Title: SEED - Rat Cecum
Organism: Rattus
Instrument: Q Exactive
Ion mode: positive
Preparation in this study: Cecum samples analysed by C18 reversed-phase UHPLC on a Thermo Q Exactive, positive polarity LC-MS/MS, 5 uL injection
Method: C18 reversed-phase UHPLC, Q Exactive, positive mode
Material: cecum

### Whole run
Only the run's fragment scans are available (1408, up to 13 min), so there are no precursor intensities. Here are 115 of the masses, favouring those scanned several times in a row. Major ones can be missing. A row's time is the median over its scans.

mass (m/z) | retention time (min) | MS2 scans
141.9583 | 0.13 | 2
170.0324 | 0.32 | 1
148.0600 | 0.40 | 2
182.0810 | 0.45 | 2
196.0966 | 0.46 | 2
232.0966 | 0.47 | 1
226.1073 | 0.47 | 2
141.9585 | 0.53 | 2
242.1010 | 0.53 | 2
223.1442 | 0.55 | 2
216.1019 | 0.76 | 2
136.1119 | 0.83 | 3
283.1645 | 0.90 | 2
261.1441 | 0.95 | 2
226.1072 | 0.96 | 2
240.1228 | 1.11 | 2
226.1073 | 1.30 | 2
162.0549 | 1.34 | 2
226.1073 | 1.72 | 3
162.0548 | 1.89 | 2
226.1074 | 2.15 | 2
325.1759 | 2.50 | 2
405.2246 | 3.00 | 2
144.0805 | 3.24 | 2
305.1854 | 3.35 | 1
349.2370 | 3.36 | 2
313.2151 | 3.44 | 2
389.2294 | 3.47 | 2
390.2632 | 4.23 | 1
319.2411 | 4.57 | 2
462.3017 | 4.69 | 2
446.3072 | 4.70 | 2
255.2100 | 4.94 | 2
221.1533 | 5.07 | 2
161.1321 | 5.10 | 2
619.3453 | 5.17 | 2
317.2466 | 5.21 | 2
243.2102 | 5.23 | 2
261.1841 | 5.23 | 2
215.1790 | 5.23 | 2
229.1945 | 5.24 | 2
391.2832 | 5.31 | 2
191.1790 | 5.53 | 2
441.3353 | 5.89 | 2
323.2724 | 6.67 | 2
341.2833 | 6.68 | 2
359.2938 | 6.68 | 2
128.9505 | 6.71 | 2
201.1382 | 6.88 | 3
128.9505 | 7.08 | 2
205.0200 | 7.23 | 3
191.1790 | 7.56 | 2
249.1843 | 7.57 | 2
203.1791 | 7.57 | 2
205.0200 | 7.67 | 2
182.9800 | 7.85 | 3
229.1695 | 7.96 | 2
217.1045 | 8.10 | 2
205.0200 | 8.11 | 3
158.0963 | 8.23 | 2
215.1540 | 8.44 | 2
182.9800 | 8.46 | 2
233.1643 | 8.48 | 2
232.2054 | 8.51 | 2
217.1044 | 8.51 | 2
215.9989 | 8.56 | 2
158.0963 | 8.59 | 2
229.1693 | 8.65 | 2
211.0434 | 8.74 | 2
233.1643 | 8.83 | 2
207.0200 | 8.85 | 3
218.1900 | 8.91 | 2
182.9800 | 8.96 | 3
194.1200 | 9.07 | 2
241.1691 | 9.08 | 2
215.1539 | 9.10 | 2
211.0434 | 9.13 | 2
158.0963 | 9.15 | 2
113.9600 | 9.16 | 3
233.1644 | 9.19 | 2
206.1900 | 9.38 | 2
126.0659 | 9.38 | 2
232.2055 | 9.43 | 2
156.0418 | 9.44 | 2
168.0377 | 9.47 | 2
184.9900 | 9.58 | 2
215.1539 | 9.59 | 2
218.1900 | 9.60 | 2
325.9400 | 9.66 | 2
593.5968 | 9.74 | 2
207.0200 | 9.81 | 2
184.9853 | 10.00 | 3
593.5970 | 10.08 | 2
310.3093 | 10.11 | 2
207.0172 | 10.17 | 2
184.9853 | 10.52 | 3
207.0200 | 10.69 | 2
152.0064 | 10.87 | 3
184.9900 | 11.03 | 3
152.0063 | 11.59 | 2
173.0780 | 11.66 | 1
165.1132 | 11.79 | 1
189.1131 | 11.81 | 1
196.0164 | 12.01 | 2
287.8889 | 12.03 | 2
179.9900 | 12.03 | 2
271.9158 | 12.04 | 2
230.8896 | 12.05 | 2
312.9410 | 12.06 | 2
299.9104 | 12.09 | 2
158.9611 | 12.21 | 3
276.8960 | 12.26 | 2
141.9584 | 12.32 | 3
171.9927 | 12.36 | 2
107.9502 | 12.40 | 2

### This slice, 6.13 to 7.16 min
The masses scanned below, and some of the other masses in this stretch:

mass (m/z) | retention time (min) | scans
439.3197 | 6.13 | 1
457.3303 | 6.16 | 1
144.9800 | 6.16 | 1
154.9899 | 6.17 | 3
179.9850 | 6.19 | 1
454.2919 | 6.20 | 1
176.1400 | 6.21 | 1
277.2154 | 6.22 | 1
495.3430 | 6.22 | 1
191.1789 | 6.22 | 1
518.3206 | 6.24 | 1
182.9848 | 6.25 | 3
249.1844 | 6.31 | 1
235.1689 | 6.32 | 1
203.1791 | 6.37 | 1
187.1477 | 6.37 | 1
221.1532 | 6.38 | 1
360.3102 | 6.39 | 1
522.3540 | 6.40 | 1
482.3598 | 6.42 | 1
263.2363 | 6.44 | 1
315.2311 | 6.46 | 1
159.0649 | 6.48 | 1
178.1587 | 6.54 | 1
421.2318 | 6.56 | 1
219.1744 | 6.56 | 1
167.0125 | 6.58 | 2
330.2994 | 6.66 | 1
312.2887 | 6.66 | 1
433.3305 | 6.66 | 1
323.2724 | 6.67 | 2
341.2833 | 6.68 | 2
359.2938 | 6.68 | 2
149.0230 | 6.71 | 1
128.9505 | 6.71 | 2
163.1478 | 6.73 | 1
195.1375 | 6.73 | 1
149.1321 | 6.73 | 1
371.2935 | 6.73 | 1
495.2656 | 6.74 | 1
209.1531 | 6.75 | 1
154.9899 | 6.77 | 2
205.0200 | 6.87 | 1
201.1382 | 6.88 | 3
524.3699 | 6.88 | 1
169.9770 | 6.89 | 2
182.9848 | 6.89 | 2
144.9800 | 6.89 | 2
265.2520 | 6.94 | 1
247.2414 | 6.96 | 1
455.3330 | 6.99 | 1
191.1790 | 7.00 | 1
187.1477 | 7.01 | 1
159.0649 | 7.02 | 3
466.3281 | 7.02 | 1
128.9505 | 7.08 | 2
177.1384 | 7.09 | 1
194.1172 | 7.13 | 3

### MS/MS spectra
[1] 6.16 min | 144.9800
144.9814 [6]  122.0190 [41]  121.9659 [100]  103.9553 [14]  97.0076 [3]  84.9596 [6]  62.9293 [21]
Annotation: Reads as inorganic or metal-containing ion.

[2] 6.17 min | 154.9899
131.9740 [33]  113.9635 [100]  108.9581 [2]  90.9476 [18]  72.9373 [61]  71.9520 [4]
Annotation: Reads as inorganic or metal-containing ion.

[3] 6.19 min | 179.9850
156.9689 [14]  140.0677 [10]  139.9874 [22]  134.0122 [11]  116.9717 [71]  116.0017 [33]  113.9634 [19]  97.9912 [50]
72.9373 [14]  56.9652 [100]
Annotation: Reads as inorganic or metal-containing ion.

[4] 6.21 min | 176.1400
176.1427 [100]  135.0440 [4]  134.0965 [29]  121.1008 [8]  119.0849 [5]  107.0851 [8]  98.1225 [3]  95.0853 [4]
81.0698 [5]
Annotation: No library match. No confident formula. Small ions: 95.0853 C7H11+, 81.0698 C6H9+.

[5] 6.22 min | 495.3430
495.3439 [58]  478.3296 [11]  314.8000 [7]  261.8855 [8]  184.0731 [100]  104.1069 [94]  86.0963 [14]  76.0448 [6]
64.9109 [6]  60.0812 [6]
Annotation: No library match. No confident formula. Small ions: 104.1069 C5H14NO+, 86.0963 C5H12N+, 60.0812 C3H10N+. Often a marker: 104.1069 (choline); isomers are possible.

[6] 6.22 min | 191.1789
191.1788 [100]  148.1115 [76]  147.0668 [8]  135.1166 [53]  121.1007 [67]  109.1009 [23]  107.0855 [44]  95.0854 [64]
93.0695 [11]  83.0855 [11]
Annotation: Composition C14H23+; not identified further.
Peak formulas, by exact mass: 191.1788 C14H23+ (precursor) | 135.1166 C10H15+ (loss of C4H8) | 121.1007 C9H13+ (loss of C5H10) | 109.1009 C8H13+ (loss of C6H10) | 107.0855 C8H11+ (loss of C6H12) | 95.0854 C7H11+ (loss of C7H12) | 93.0695 C7H9+ (loss of C7H14) | 83.0855 C6H11+ (loss of C8H12)

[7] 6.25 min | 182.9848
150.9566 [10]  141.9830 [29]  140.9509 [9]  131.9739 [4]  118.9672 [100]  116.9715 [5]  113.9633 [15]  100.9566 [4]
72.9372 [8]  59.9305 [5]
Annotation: Reads as inorganic or metal-containing ion.

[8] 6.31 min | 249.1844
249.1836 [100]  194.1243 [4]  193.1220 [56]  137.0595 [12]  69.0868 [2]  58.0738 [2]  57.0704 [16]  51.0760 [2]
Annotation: [M+H]+ of C16H24O2, probably 3',5'-Bis(tert-butyl)-4'-hydroxyacetophenone, CC(=O)c1cc(C(C)(C)C)c(O)c(C(C)(C)C)c1.
Peak formulas, by exact mass: 249.1836 C16H25O2+ (precursor) | 193.1220 C12H17O2+ (*c1cc(C(C)=O)cc(C(C)(C)C)c1O) | 137.0595 C8H9O2+ (loss of C8H16) | 57.0704 C4H9+ (*C(C)(C)C)
Chance of each structure for C16H24O2 [M+H]+: 3',5'-Bis(tert-butyl)-4'-hydroxyacetophenone, CC(=O)c1cc(C(C)(C)C)c(O)c(C(C)(C)C)c1, p=76% | 1-(3,5-ditert-butyl-2-hydroxyphenyl)ethanone, CC(=O)c1cc(C(C)(C)C)cc(C(C)(C)C)c1O, p=3% | 7-tert-butyl-2,2,8-trimethyl-3,4-dihydrochromen-6-ol, Cc1c2c(cc(O)c1C(C)(C)C)CCC(C)(C)O2, p=3% | other, p=18%

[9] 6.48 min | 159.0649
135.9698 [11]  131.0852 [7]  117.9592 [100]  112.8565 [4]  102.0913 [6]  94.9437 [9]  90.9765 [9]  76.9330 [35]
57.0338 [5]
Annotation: Reads as inorganic or metal-containing ion.

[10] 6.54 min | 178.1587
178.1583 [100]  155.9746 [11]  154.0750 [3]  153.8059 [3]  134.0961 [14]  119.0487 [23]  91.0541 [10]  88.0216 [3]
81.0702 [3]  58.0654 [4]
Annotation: Tentative composition C12H20N+.

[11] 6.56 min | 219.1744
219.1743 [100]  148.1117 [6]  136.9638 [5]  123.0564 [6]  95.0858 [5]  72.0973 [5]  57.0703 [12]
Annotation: Composition C15H23O+; not identified further. A better scan would help confirm this.

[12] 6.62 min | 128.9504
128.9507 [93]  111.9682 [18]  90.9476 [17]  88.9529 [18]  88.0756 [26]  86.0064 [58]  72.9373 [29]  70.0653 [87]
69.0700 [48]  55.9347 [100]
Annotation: Reads as iron adduct ion (FeC2H3NO2+). A better scan would help confirm this.

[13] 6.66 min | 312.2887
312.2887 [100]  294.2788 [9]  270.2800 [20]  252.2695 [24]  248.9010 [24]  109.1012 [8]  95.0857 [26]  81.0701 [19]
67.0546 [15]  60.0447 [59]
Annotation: Tentatively the lipid Cer 19:0;O2 (C19H39NO3, [M+H-H2O]+).
Peak formulas, by exact mass: 312.2887 C19H38NO2+ (precursor) | 294.2788 C19H36NO+ (loss of H2O) | 109.1012 C8H13+ | 95.0857 C7H11+ | 81.0701 C6H9+ | 67.0546 C5H7+ | 60.0447 C2H6NO+

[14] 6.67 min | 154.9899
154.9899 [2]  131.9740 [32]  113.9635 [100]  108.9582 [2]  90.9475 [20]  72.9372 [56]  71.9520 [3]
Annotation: Reads as inorganic or metal-containing ion.

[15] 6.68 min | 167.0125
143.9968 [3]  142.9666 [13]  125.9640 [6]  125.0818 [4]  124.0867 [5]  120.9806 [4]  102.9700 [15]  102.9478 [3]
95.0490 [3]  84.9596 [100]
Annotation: Reads as inorganic or metal-containing ion.

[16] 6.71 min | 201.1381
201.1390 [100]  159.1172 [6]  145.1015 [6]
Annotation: C13H17N2+; most likely C13H16N2 as [M+H]+. No structure assigned.
Peak formulas, by exact mass: 201.1390 C13H17N2+ (precursor) | 159.1172 C12H15+ (loss of CH2N2) | 145.1015 C11H13+ (loss of C2H4N2)

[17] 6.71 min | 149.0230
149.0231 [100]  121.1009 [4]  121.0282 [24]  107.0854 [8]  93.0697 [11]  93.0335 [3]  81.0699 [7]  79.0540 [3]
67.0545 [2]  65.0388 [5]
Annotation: Composition C8H5O3+; not identified further.

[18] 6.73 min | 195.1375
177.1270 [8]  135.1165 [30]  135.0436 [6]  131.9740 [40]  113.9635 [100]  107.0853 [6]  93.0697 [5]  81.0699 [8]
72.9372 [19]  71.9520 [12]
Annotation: C12H19O2+; most likely C12H18O2 as [M+H]+. No structure assigned. Much of the strong signal is not assigned to this ion.

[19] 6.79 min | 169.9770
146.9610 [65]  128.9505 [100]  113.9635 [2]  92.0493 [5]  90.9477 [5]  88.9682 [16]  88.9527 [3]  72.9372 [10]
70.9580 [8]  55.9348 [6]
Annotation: Reads as inorganic or metal-containing ion.

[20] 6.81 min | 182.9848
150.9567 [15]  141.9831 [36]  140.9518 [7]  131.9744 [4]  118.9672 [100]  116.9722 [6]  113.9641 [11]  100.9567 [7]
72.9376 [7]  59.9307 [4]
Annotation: Reads as inorganic or metal-containing ion.

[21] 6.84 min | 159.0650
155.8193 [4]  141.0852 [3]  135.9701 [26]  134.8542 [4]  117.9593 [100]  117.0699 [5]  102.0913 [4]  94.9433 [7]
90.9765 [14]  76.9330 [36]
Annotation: Reads as inorganic or metal-containing ion.

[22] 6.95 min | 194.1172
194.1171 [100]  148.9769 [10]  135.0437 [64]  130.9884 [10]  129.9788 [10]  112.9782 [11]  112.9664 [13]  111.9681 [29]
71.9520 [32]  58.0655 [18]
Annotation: C11H16NO2+; most likely C11H16NO2 as [M]+. No structure assigned.

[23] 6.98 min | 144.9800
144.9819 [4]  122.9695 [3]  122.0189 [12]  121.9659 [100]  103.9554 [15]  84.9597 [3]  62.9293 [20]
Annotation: Reads as inorganic or metal-containing ion.

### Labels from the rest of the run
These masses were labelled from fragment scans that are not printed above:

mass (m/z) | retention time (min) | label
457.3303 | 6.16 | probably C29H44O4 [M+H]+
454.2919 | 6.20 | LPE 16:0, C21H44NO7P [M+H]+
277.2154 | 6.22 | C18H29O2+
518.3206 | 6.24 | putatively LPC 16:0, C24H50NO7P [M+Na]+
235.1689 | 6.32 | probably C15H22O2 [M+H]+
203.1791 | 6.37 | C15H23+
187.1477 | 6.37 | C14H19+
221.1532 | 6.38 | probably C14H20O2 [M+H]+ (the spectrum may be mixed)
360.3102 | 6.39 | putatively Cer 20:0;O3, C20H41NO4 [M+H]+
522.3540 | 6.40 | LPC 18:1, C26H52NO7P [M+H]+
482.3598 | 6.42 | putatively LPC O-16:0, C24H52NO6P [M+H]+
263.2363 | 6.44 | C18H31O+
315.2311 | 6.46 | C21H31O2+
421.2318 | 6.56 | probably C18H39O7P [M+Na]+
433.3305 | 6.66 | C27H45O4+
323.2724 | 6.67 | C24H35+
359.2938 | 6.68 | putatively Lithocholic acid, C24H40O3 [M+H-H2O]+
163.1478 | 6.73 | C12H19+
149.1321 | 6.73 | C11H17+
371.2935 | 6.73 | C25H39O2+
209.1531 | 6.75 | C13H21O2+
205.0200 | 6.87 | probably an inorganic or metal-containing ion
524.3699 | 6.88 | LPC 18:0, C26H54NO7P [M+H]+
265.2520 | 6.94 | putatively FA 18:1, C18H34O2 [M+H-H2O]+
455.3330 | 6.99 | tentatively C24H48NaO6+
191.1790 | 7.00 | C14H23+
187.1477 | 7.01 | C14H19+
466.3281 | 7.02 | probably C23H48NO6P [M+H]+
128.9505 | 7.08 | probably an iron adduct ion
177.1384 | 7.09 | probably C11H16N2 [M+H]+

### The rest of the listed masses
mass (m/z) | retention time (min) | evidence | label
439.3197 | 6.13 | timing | probably [M+H-H2O]+ of the molecule that gives 457.3303 (C29H44O4)
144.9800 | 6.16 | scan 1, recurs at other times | probably an inorganic or metal-containing ion (perhaps background, or a peak's tail)
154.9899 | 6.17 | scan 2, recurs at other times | probably an inorganic or metal-containing ion (perhaps background, or a peak's tail)
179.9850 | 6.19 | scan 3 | probably an inorganic or metal-containing ion
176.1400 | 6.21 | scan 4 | unknown
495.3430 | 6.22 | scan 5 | unknown
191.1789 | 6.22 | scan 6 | C14H23+
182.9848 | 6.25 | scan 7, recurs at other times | probably an inorganic or metal-containing ion (perhaps background, or a peak's tail)
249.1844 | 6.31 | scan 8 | likely 3',5'-Bis(tert-butyl)-4'-hydroxyacetophenone, C16H24O2 [M+H]+, usually a lab contaminant
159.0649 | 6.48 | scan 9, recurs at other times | probably an inorganic or metal-containing ion (perhaps background, or a peak's tail)
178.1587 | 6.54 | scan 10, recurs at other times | tentatively C12H20N+ (perhaps background, or a peak's tail)
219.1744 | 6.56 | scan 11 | probably C15H23O+
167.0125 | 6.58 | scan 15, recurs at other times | probably an inorganic or metal-containing ion (perhaps background, or a peak's tail)
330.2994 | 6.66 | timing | probably [M+H]+ of the molecule that gives 312.2887 (tentatively Cer 19:0;O2)
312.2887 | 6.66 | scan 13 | tentatively Cer 19:0;O2, C19H39NO3 [M+H-H2O]+
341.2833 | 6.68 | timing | probably [M+H-2H2O]+ of the molecule that gives 359.2938 (putatively Lithocholic acid)
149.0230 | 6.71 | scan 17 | probably C8H5O3+
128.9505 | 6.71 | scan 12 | probably an iron adduct ion
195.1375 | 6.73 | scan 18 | probably C12H18O2 [M+H]+ (the spectrum may be mixed)
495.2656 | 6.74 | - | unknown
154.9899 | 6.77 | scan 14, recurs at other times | probably an inorganic or metal-containing ion (perhaps background, or a peak's tail)
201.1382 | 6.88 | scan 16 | probably C13H16N2 [M+H]+
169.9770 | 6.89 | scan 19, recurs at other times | probably an inorganic or metal-containing ion (perhaps background, or a peak's tail)
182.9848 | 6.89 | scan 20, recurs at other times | probably an inorganic or metal-containing ion (perhaps background, or a peak's tail)
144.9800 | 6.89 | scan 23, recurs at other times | probably an inorganic or metal-containing ion (perhaps background, or a peak's tail)
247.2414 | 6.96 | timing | probably [M+H-2H2O]+ of the molecule that gives 265.2520 (putatively FA 18:1)
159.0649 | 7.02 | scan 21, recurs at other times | probably an inorganic or metal-containing ion (perhaps background, or a peak's tail)
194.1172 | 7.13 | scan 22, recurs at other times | probably C11H16NO2 [M]+ (perhaps background, or a peak's tail)

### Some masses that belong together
- At 6.16 min, 2 masses probably come from one molecule, C29H44O4: 457.3303 [M+H]+ and 439.3197 [M+H-H2O]+.
- At 6.66 min, 2 masses probably come from one molecule, tentatively Cer 19:0;O2 (C19H39NO3): 312.2887 [M+H-H2O]+ and 330.2994 [M+H]+.
- At 6.68 min, 2 masses probably come from one molecule, putatively Lithocholic acid (C24H40O3): 359.2938 [M+H-H2O]+ and 341.2833 [M+H-2H2O]+.
- At 6.94 min, 2 masses probably come from one molecule, putatively FA 18:1 (C18H34O2): 265.2520 [M+H-H2O]+ and 247.2414 [M+H-2H2O]+.